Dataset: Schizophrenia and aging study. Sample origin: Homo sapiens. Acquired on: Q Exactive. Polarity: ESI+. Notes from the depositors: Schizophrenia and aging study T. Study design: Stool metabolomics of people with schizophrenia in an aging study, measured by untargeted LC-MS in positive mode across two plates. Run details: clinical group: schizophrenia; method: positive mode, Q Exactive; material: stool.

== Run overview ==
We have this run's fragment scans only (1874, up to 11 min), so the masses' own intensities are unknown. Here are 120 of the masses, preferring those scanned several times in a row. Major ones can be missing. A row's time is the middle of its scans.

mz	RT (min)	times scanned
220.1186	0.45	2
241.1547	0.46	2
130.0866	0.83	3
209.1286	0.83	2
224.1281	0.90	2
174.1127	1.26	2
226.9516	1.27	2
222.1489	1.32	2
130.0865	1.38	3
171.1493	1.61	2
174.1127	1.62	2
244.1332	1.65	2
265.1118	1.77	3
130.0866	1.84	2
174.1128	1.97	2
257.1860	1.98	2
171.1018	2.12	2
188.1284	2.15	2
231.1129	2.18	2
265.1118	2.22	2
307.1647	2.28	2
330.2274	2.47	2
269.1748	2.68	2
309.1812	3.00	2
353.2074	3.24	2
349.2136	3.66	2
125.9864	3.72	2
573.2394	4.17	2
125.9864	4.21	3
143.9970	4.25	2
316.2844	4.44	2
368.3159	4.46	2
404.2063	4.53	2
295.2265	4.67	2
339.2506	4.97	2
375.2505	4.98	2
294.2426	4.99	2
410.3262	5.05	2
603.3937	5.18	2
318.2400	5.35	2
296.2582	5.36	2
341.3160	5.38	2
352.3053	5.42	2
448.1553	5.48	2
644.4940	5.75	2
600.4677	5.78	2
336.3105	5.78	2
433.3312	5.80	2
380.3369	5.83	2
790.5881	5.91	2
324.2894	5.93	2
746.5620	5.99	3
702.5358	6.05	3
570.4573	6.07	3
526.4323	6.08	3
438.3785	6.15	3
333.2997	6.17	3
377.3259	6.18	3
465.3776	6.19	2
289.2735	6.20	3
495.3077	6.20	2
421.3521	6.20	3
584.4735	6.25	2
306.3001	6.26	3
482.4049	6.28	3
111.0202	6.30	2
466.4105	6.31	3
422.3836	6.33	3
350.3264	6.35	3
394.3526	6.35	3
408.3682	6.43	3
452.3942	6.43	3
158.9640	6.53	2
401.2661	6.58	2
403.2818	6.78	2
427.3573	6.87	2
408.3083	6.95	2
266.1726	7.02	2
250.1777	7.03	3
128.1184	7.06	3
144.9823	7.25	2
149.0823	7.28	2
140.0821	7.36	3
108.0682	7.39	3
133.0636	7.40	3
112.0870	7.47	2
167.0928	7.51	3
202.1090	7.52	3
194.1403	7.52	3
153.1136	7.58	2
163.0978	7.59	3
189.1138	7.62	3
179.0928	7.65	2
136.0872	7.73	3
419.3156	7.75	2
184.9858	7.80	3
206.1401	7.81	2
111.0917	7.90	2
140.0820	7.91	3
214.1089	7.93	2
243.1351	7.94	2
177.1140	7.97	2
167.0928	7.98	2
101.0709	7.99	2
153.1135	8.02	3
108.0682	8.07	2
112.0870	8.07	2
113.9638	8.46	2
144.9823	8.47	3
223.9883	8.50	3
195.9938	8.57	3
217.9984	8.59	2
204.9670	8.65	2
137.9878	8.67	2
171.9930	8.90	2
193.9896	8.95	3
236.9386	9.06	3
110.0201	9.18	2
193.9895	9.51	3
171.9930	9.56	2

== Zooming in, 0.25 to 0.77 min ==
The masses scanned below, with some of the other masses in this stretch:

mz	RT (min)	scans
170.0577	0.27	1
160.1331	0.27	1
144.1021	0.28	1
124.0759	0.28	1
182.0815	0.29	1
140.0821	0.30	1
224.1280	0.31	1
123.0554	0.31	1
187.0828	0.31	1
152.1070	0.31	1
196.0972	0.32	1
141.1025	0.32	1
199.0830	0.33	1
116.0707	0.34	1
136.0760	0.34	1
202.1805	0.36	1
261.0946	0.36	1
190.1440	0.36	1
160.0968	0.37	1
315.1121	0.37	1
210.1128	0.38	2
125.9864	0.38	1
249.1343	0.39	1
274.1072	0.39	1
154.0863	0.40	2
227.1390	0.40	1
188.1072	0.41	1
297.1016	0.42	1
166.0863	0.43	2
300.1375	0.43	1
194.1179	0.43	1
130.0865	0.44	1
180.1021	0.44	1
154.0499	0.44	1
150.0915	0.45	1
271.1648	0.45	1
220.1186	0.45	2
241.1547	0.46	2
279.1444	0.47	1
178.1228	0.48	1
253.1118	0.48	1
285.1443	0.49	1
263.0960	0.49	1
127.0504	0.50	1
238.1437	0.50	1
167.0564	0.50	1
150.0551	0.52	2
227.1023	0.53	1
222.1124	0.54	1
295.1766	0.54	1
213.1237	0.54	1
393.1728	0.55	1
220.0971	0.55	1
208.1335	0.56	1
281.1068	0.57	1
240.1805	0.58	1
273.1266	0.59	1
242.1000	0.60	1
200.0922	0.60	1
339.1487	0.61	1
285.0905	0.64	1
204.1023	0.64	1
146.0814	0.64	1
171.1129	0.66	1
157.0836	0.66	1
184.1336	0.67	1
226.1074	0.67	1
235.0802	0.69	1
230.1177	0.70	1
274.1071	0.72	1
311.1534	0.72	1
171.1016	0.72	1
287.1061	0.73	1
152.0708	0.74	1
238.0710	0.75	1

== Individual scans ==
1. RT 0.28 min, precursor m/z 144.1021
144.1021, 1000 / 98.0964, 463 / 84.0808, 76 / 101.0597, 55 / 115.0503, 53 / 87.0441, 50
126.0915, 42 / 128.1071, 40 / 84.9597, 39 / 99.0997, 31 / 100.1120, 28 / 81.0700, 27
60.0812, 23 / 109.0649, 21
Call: Composition C7H14NO2+; not identified further. (p = 1.00).
Peak formulas, by exact mass: 144.1021: precursor; 126.0915: C7H12NO+; 109.0649: C7H9O+; 101.0597: C5H9O2+; 100.1120: C6H14N+; 98.0964: C6H12N+; 87.0441: C4H7O2+; 84.0808: C5H10N+; 81.0700: C6H9+; 60.0812: C3H10N+

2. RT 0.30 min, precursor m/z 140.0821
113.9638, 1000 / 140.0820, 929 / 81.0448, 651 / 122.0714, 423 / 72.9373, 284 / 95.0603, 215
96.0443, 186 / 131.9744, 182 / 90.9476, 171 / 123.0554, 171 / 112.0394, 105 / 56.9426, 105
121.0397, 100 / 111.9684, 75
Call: Tentative composition C6H10N3O+. This ion alone may not settle the call.

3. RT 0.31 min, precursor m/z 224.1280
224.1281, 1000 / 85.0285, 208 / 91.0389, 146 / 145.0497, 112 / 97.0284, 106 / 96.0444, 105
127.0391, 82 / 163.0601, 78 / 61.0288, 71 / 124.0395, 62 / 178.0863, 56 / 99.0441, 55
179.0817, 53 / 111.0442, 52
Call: Precursor loses C2H6O to 178.0863. Small ions: 127.0391 C6H7O3+, 124.0395 C6H6NO2+, 111.0442 C6H7O2+, 99.0441 C5H7O2+, 97.0284 C5H5O2+, 96.0444 C5H6NO+, 91.0389 C3H7O3+, 85.0285 C4H5O2+, 61.0288 C2H5O2+. No formula scored well. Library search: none.

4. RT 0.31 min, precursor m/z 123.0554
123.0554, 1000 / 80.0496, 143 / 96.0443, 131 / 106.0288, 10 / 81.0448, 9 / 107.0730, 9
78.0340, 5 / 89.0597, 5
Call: Composition C6H7N2O+; not identified further. (p = 1.00). Likely class: Pyridines and derivatives.
Peak formulas, by exact mass: 123.0554: precursor; 106.0288: C6H4NO+; 96.0443: C5H6NO+; 81.0448: C4H5N2+; 80.0496: C5H6N+

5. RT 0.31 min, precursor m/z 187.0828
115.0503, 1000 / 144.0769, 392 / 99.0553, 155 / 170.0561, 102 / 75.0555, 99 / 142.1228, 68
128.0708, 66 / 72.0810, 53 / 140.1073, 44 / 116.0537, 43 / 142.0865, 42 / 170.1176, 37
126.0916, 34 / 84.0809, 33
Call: Likely formula C6H10N4O3 ([M+H]+, ion C6H11N4O3+). (p = 0.78).
Peak formulas, by exact mass: 170.0561: C6H8N3O3+; 144.0769: C5H10N3O2+; 115.0503: C4H7N2O2+; 99.0553: C4H7N2O+; 75.0555: C2H7N2O+; 72.0810: C4H10N+

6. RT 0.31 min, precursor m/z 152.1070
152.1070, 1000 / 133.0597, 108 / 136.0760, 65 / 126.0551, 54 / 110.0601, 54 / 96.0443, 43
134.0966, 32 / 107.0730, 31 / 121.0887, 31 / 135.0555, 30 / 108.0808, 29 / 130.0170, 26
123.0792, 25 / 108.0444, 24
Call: Likely formula C9H13NO ([M+H]+, ion C9H14NO+).

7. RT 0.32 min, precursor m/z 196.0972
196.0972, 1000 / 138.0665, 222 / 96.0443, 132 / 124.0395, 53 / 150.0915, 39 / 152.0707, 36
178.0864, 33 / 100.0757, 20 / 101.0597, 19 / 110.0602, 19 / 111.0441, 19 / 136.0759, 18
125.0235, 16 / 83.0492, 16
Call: Tentative composition C10H14NO3+. (p = 0.83).
Peak formulas, by exact mass: 196.0972: precursor; 178.0864: C10H12NO2+; 152.0707: C8H10NO2+; 150.0915: C9H12NO+; 136.0759: C8H10NO+; 125.0235: C6H5O3+; 124.0395: C6H6NO2+; 111.0441: C6H7O2+; 110.0602: C6H8NO+; 101.0597: C5H9O2+; 100.0757: C5H10NO+; 96.0443: C5H6NO+; 83.0492: C5H7O+

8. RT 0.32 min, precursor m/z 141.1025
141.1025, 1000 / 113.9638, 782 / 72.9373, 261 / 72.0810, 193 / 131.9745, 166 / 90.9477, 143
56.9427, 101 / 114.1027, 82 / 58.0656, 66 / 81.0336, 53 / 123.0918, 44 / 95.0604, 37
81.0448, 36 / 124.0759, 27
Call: Tentative composition C7H13N2O+. Some main peaks are unassigned, so the spectrum may be mixed.

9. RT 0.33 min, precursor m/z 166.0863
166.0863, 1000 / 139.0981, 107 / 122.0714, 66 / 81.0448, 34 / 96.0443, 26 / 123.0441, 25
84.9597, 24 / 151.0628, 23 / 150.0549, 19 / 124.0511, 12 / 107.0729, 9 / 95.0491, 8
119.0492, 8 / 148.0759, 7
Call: Likely formula C9H11NO2 ([M+H]+, ion C9H12NO2+).

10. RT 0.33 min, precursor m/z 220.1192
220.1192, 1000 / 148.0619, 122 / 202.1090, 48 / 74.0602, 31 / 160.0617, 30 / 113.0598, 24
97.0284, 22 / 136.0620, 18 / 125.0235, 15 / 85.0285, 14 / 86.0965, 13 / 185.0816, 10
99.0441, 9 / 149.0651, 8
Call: Likely Zeatin, CC(=CCNc1nc[nH]c2ncnc1-2)CO (C10H13N5O, [M+H]+). (p = 0.86). Likely class: Imidazopyrimidines.
Candidates for C10H13N5O [M+H]+, with the chance of each: Zeatin, CC(=CCNc1nc[nH]c2ncnc1-2)CO: 86%; other: 14%
Peak formulas, by exact mass: 220.1192: precursor; 202.1090: C10H12N5+; 185.0816: C10H9N4+; 160.0617: C7H6N5+; 148.0619: C6H6N5+ (*CNc1nc[nH]c2ncnc1-2); 136.0620: C5H6N5+ protonated adenine; 74.0602: C3H8NO+

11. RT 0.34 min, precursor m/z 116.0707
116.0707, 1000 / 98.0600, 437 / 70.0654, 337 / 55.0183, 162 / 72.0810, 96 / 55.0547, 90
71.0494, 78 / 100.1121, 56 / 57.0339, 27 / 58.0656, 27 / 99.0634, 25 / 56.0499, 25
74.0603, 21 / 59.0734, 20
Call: Composition C5H10NO2+; not identified further. (p = 1.00).
Peak formulas, by exact mass: 116.0707: precursor; 98.0600: C5H8NO+; 74.0603: C3H8NO+; 72.0810: C4H10N+; 71.0494: C4H7O+; 70.0654: C4H8N+; 58.0656: C3H8N+; 57.0339: C3H5O+; 56.0499: C3H6N+; 55.0547: C4H7+; 55.0183: C3H3O+

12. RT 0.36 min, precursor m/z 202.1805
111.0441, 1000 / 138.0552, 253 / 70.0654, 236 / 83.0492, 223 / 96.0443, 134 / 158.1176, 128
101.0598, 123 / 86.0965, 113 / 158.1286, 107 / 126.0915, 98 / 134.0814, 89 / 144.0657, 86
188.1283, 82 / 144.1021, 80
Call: Tentative composition C11H24NO2+. This scan alone may not settle the call.

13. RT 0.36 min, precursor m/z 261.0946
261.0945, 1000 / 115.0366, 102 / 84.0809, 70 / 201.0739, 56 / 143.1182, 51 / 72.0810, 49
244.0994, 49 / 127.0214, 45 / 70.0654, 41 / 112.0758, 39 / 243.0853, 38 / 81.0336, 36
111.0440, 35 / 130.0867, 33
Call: Precursor loses H2O to 243.0853, C2H4O2 to 201.0739, C6H10O4 to 115.0366. Small ions: 130.0867 C6H12NO2+, 112.0758 C6H10NO+, 111.0440 C6H7O2+, 84.0809 C5H10N+, 81.0336 C5H5O+, 72.0810 C4H10N+, 70.0654 C4H8N+. No formula scored well. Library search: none.

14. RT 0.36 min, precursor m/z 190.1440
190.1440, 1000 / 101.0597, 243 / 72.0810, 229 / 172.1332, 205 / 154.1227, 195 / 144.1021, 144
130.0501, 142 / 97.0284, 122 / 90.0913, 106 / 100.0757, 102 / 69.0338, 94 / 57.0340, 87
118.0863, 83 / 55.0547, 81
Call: Likely formula C9H19NO3 ([M+H]+, ion C9H20NO3+). (p = 0.94).
Candidates for C9H19NO3 [M+H]+, with the chance of each: CC(O)C(C)NCCCCC(=O)O (in silico): 8%; 5-(4-hydroxybutylamino)pentanoic acid, O=C(O)CCCCNCCCCO: 7%; other: 85%
Peak formulas, by exact mass: 190.1440: precursor; 172.1332: C9H18NO2+; 154.1227: C9H16NO+; 144.1021: C7H14NO2+; 118.0863: C5H12NO2+; 101.0597: C5H9O2+; 100.0757: C5H10NO+; 97.0284: C5H5O2+; 90.0913: C4H12NO+; 72.0810: C4H10N+; 69.0338: C4H5O+; 57.0340: C3H5O+; 55.0547: C4H7+

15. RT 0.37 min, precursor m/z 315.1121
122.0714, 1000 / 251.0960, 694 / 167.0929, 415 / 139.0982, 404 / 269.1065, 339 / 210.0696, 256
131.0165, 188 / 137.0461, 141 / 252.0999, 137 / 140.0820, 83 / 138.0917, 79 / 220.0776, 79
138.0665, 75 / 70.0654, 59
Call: Tentative composition C12H19N4O4S+. (p = 0.64).
Candidates for C12H18N4O4S [M+H]+, with the chance of each: CC(=C(CCO)S(=O)O)N(C=O)Cc1cnc(C)nc1N: 12%; other: 88%
Peak formulas, by exact mass: 269.1065: C11H17N4O2S+; 251.0960: C11H15N4OS+; 210.0696: C9H12N3OS+; 167.0929: C7H11N4O+; 140.0820: C6H10N3O+; 139.0982: C6H11N4+; 138.0917: C8H12NO+; 138.0665: C6H8N3O+; 137.0461: C5H5N4O+; 131.0165: C5H7O2S+; 122.0714: C6H8N3+; 70.0654: C4H8N+

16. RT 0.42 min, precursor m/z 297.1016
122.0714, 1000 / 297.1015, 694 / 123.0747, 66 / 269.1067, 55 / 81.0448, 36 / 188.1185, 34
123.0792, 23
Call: Likely formula C12H16N4O3S ([M+H]+, ion C12H17N4O3S+). (p = 0.71).
Peak formulas, by exact mass: 297.1015: precursor; 269.1067: C11H17N4O2S+; 122.0714: C6H8N3+

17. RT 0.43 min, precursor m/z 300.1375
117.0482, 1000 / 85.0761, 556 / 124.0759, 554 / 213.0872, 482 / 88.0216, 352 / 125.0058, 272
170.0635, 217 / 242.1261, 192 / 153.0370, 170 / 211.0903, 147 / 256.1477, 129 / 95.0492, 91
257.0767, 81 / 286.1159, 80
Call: Likely formula C13H21N3O3S ([M+H]+, ion C13H22N3O3S+). (p = 0.84).
Peak formulas, by exact mass: 256.1477: C12H22N3OS+; 211.0903: C10H15N2OS+; 170.0635: C8H12NOS+; 153.0370: C8H9OS+; 125.0058: C6H5OS+; 124.0759: C7H10NO+; 117.0482: C4H9N2S+; 95.0492: C6H7O+; 88.0216: C3H6NS+; 85.0761: C4H9N2+

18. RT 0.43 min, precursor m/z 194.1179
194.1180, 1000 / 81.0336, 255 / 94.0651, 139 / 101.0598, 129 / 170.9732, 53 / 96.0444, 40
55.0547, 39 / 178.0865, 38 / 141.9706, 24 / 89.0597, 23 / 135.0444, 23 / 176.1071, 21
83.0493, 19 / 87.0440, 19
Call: Composition C11H16NO2+; not identified further. (p = 0.97).
Candidates for C11H16NO2 [M]+, with the chance of each: 5-(4-methylpyridin-1-ium-1-yl)pentanoic acid, Cc1cc[n+](CCCCC(=O)O)cc1: 28%; 5-(2-methylpyridin-1-ium-1-yl)pentanoic acid, Cc1cccc[n+]1CCCCC(=O)O: 25%; other: 47%
Peak formulas, by exact mass: 194.1180: precursor; 178.0865: C10H12NO2+; 176.1071: C11H14NO+; 135.0444: C8H7O2+; 101.0598: C5H9O2+; 96.0444: C5H6NO+; 94.0651: C6H8N+; 87.0440: C4H7O2+; 83.0493: C5H7O+; 81.0336: C5H5O+; 55.0547: C4H7+

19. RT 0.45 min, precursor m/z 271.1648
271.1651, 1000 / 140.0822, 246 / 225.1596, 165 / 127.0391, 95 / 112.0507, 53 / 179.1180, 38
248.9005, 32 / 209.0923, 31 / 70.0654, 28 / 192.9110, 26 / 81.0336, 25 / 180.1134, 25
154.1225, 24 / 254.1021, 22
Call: Precursor loses CH2O2 to 225.1596. Small ions: 154.1225 C9H16NO+, 127.0391 C6H7O3+, 81.0336 C5H5O+, 70.0654 C4H8N+. No formula scored well. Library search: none.

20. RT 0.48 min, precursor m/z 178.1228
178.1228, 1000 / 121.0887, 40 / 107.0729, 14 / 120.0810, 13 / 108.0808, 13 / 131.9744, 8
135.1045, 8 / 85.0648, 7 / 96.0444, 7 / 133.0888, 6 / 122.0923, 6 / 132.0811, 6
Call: Composition C11H16NO+; not identified further. (p = 0.98).
Peak formulas, by exact mass: 178.1228: precursor; 135.1045: C9H13N+•; 132.0811: C9H10N+; 121.0887: C8H11N+•; 120.0810: C8H10N+; 108.0808: C7H10N+; 107.0729: C7H9N+•; 96.0444: C5H6NO+; 85.0648: C5H9O+

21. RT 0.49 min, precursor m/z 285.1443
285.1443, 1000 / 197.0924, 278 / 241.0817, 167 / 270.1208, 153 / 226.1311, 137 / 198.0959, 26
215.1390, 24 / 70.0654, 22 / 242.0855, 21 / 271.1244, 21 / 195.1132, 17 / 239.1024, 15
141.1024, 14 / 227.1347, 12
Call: [M+H]+, C13H20N2O5, CC=CNC1=C(OC)C(=NCC(=O)O)CC(O)(CO)C1, Palythene [level 2] Alternative with the same formula: CCC=NC1=C(OC)C(=NCC(=O)O)CC(O)(CO)C1. Belongs to Organic acids and derivatives > Carboxylic acids and derivatives.
Peak formulas, by exact mass: 285.1443: precursor; 270.1208: C12H18N2O5+•; 241.0817: C10H13N2O5+; 239.1024: C11H15N2O4+; 226.1311: C11H18N2O3+•; 197.0924: C9H13N2O3+; 195.1132: C10H15N2O2+

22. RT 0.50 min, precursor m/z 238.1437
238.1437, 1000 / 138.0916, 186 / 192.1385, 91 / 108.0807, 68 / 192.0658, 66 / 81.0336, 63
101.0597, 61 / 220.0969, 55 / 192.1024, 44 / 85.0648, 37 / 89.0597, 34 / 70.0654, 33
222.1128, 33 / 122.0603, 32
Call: Likely formula C13H19NO3 ([M+H]+, ion C13H20NO3+). (p = 0.84).
Candidates for C13H19NO3 [M+H]+, with the chance of each: 7-Angelylretronecine, CC=C(C)C(=O)OC1CCN2CC=C(CO)C12: 21%; CC=C(C)C(=O)OC1CC2C(CO)=CCN2C1: 4%; CC=C(C)C(=O)OCC1=CCN2CC(O)CC12: 4%; CC=C(C)C(=O)OCC1=CCN2CCC(O)C12: 3%; other: 68%
Peak formulas, by exact mass: 238.1437: precursor; 222.1128: C12H16NO3+; 192.1385: C12H18NO+; 192.1024: C11H14NO2+; 138.0916: C8H12NO+; 122.0603: C7H8NO+; 108.0807: C7H10N+; 101.0597: C5H9O2+; 85.0648: C5H9O+; 81.0336: C5H5O+; 70.0654: C4H8N+

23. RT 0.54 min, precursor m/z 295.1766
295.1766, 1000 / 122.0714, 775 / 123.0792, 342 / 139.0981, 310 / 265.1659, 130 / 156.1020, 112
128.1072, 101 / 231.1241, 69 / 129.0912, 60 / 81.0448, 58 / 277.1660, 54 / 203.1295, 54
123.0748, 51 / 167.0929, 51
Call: Composition C14H23N4O3+; not identified further. (p = 0.94).
Peak formulas, by exact mass: 295.1766: precursor; 277.1660: C14H21N4O2+; 265.1659: C13H21N4O2+; 231.1241: C12H15N4O+; 203.1295: C11H15N4+; 167.0929: C7H11N4O+; 156.1020: C8H14NO2+; 139.0981: C6H11N4+; 129.0912: C7H13O2+; 128.1072: C7H14NO+; 123.0792: C6H9N3+•; 122.0714: C6H8N3+; 81.0448: C4H5N2+

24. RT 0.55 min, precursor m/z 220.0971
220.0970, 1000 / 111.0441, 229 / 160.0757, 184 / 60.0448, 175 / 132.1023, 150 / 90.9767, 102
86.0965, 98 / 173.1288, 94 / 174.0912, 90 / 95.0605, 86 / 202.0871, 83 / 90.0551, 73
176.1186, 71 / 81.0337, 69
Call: Tentative composition C12H14NO3+. (p = 0.84).
Peak formulas, by exact mass: 220.0970: precursor; 202.0871: C12H12NO2+; 174.0912: C11H12NO+; 160.0757: C10H10NO+; 111.0441: C6H7O2+; 90.0551: C3H8NO2+; 81.0337: C5H5O+; 60.0448: C2H6NO+

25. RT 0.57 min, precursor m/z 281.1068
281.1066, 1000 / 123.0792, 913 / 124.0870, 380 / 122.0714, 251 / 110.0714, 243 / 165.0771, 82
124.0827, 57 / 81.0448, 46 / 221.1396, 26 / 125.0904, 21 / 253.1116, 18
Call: Likely formula C12H16N4O2S ([M+H]+, ion C12H17N4O2S+). (p = 0.76).
Candidates, with the chance of each: Cc1ncc(Cn2c(C)c(CCO)sc2=O)c(N)n1 as [M+H]+: 53%; Cc1ncc(C[n+]2csc(CCOO)c2C)c(N)n1 as [M]+: 6%; CC1=C(CCO)S(=O)C=[N+]1Cc1cnc(C)nc1N as [M]+: 4%; Cc1ncc(C[n+]2csc(C(O)CO)c2C)c(N)n1 as [M]+: 3%; other: 34%
Peak formulas, by exact mass: 281.1066: precursor; 165.0771: C7H9N4O+; 124.0870: C6H10N3+; 123.0792: C6H9N3+•; 122.0714: C6H8N3+; 110.0714: C5H8N3+; 81.0448: C4H5N2+

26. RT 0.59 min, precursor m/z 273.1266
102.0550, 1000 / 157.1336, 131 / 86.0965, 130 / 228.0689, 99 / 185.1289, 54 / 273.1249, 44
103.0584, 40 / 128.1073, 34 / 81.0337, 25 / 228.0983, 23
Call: Formula candidates: C12H21N2O3S+ 0.75. Top candidate: [M+H]+ of C12H20N2O3S. If C12H21N2O3S+: assigned ions: 228.0689 C10H14NO3S+, 185.1289 C9H17N2O2+, 157.1336 C8H17N2O+, 102.0550 C4H8NO2+, 86.0965 C5H12N+. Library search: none.

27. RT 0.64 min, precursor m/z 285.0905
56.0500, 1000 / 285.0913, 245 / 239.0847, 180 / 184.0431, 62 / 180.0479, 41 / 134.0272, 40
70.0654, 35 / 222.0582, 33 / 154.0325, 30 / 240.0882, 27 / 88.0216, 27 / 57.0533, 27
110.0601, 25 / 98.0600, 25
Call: Likely formula C12H16N2O4S ([M+H]+, ion C12H17N2O4S+). (p = 0.99). Likely class: Carboxylic acids and derivatives.
Candidates for C12H16N2O4S [M+H]+, with the chance of each: CC(=O)Nc1ccc(O)c(SCCC(N)C(=O)O)c1 (in silico): 22%; other: 78%
Peak formulas, by exact mass: 285.0913: precursor; 239.0847: C11H15N2O2S+; 184.0431: C8H10NO2S+; 180.0479: C9H10NOS+; 56.0500: C3H6N+

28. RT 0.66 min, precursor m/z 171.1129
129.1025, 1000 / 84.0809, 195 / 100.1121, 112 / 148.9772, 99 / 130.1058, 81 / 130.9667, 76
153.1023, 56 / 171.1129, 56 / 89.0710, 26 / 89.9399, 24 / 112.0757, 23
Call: Composition C8H15N2O2+; not identified further. (p = 1.00).
Peak formulas, by exact mass: 171.1129: precursor; 153.1023: C8H13N2O+; 129.1025: C6H13N2O+; 100.1121: C6H14N+; 84.0809: C5H10N+

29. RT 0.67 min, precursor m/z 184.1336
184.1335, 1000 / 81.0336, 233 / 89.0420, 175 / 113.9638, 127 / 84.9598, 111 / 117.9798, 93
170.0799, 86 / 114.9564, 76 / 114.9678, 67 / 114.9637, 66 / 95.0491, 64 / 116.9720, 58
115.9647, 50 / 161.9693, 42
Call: Tentative composition C10H18NO2+. This scan alone may not settle the call.

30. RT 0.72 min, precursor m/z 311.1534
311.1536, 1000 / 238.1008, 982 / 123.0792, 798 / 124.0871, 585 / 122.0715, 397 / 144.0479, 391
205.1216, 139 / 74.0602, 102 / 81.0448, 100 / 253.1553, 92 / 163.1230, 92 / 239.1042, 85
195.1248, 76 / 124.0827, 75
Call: Formula C14H22N4O2S ([M+H]+), rings plus double bonds: 6. No structure assigned.
Peak formulas, by exact mass: 311.1536: precursor; 238.1008: C11H16N3OS+; 195.1248: C9H15N4O+; 163.1230: C10H15N2+; 144.0479: C6H10NOS+; 124.0871: C6H10N3+; 123.0792: C6H9N3+•; 122.0715: C6H8N3+; 81.0448: C4H5N2+; 74.0602: C3H8NO+

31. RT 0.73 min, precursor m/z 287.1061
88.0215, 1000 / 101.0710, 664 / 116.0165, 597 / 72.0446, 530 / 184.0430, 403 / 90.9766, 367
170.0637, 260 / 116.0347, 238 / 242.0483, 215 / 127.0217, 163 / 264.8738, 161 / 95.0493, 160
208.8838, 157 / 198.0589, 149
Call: Likely formula C12H18N2O4S ([M+H]+, ion C12H19N2O4S+). (p = 0.79).
Candidates for C12H18N2O4S [M+H]+, with the chance of each: CN(C)Cc1ccc(CSCCNC(=O)C(=O)O)o1 (in silico): 22%; other: 78%
Peak formulas, by exact mass: 242.0483: C10H12NO4S+; 198.0589: C9H12NO2S+; 184.0430: C8H10NO2S+; 170.0637: C8H12NOS+; 127.0217: C6H7OS+; 116.0347: C4H6NO3+; 116.0165: C4H6NOS+; 101.0710: C4H9N2O+; 95.0493: C6H7O+; 88.0215: C3H6NS+; 72.0446: C3H6NO+

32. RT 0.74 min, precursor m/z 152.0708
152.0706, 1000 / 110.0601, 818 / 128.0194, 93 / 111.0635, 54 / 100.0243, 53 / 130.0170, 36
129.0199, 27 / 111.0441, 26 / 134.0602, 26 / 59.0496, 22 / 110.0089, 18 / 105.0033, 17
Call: [M+H]+ of C8H9NO2: Acetaminophen, CC(=O)Nc1ccc(O)cc1. (p = 0.95). Likely class: Phenols.
Candidates for C8H9NO2 [M+H]+, with the chance of each: Acetaminophen, CC(=O)Nc1ccc(O)cc1: 95%; other: 5%
Peak formulas, by exact mass: 152.0706: precursor; 110.0601: C6H8NO+

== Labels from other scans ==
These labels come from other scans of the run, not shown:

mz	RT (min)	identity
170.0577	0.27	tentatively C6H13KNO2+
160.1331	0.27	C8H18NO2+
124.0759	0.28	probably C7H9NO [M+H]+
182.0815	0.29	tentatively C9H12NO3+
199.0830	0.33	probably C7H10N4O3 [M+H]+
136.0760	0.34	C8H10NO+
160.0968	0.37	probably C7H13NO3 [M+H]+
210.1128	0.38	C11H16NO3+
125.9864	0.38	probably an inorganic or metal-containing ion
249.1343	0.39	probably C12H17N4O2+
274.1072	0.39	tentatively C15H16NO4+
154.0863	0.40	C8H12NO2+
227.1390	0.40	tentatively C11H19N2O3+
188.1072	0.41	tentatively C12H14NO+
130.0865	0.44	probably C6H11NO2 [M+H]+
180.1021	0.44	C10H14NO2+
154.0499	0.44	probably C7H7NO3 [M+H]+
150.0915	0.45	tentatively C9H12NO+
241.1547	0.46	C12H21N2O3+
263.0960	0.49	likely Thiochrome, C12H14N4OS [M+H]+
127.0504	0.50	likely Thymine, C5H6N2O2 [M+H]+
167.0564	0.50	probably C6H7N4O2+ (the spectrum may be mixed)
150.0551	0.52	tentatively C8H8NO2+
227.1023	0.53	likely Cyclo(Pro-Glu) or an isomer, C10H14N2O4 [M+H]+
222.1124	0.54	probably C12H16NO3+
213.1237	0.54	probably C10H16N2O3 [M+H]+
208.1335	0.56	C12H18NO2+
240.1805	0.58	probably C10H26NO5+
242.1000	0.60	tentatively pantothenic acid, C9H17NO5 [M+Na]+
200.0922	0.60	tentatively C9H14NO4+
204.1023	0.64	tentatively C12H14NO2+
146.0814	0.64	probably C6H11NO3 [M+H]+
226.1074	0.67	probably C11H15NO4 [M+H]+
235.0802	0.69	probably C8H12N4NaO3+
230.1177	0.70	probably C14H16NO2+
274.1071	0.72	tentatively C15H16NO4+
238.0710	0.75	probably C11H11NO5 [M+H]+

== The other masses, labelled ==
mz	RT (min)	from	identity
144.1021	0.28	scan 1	C7H14NO2+
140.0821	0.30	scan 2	tentatively C6H10N3O+
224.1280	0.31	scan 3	no label
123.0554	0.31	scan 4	C6H7N2O+
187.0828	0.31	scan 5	probably C6H10N4O3 [M+H]+
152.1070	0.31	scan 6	probably C9H13NO [M+H]+
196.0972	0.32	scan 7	tentatively C10H14NO3+
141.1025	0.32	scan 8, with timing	probably [M+NH4]+ of the molecule that gives 124.0759 (C7H9NO)
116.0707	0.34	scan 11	C5H10NO2+
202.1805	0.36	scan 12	tentatively C11H24NO2+
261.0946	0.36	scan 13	no label
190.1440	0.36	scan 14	probably C9H19NO3 [M+H]+
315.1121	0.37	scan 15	tentatively C12H19N4O4S+
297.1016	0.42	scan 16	probably C12H16N4O3S [M+H]+
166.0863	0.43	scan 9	probably C9H11NO2 [M+H]+
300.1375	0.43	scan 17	probably C13H21N3O3S [M+H]+
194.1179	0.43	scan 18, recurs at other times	C11H16NO2+ (perhaps background, or a peak's tail)
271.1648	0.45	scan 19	no label
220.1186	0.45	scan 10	likely Zeatin, C10H13N5O [M+H]+
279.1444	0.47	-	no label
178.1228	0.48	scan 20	C11H16NO+
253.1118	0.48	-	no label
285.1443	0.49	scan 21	putatively Palythene or an isomer, C13H20N2O5 [M+H]+
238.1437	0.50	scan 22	probably C13H19NO3 [M+H]+
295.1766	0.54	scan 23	C14H23N4O3+
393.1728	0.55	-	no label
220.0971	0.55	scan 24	tentatively C12H14NO3+
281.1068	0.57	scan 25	probably C12H16N4O2S [M+H]+
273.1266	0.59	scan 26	no label
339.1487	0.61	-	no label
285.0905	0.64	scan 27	probably C12H16N2O4S [M+H]+
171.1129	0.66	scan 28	C8H15N2O2+
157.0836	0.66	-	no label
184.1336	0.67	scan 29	tentatively C10H18NO2+
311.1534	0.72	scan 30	probably C14H22N4O2S [M+H]+
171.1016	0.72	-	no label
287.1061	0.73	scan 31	probably C12H18N2O4S [M+H]+
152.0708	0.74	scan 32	Acetaminophen, C8H9NO2 [M+H]+

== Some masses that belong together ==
- At 0.28 min, 2 masses probably come from one molecule, C7H9NO: 124.0759 [M+H]+ and 141.1025 [M+NH4]+.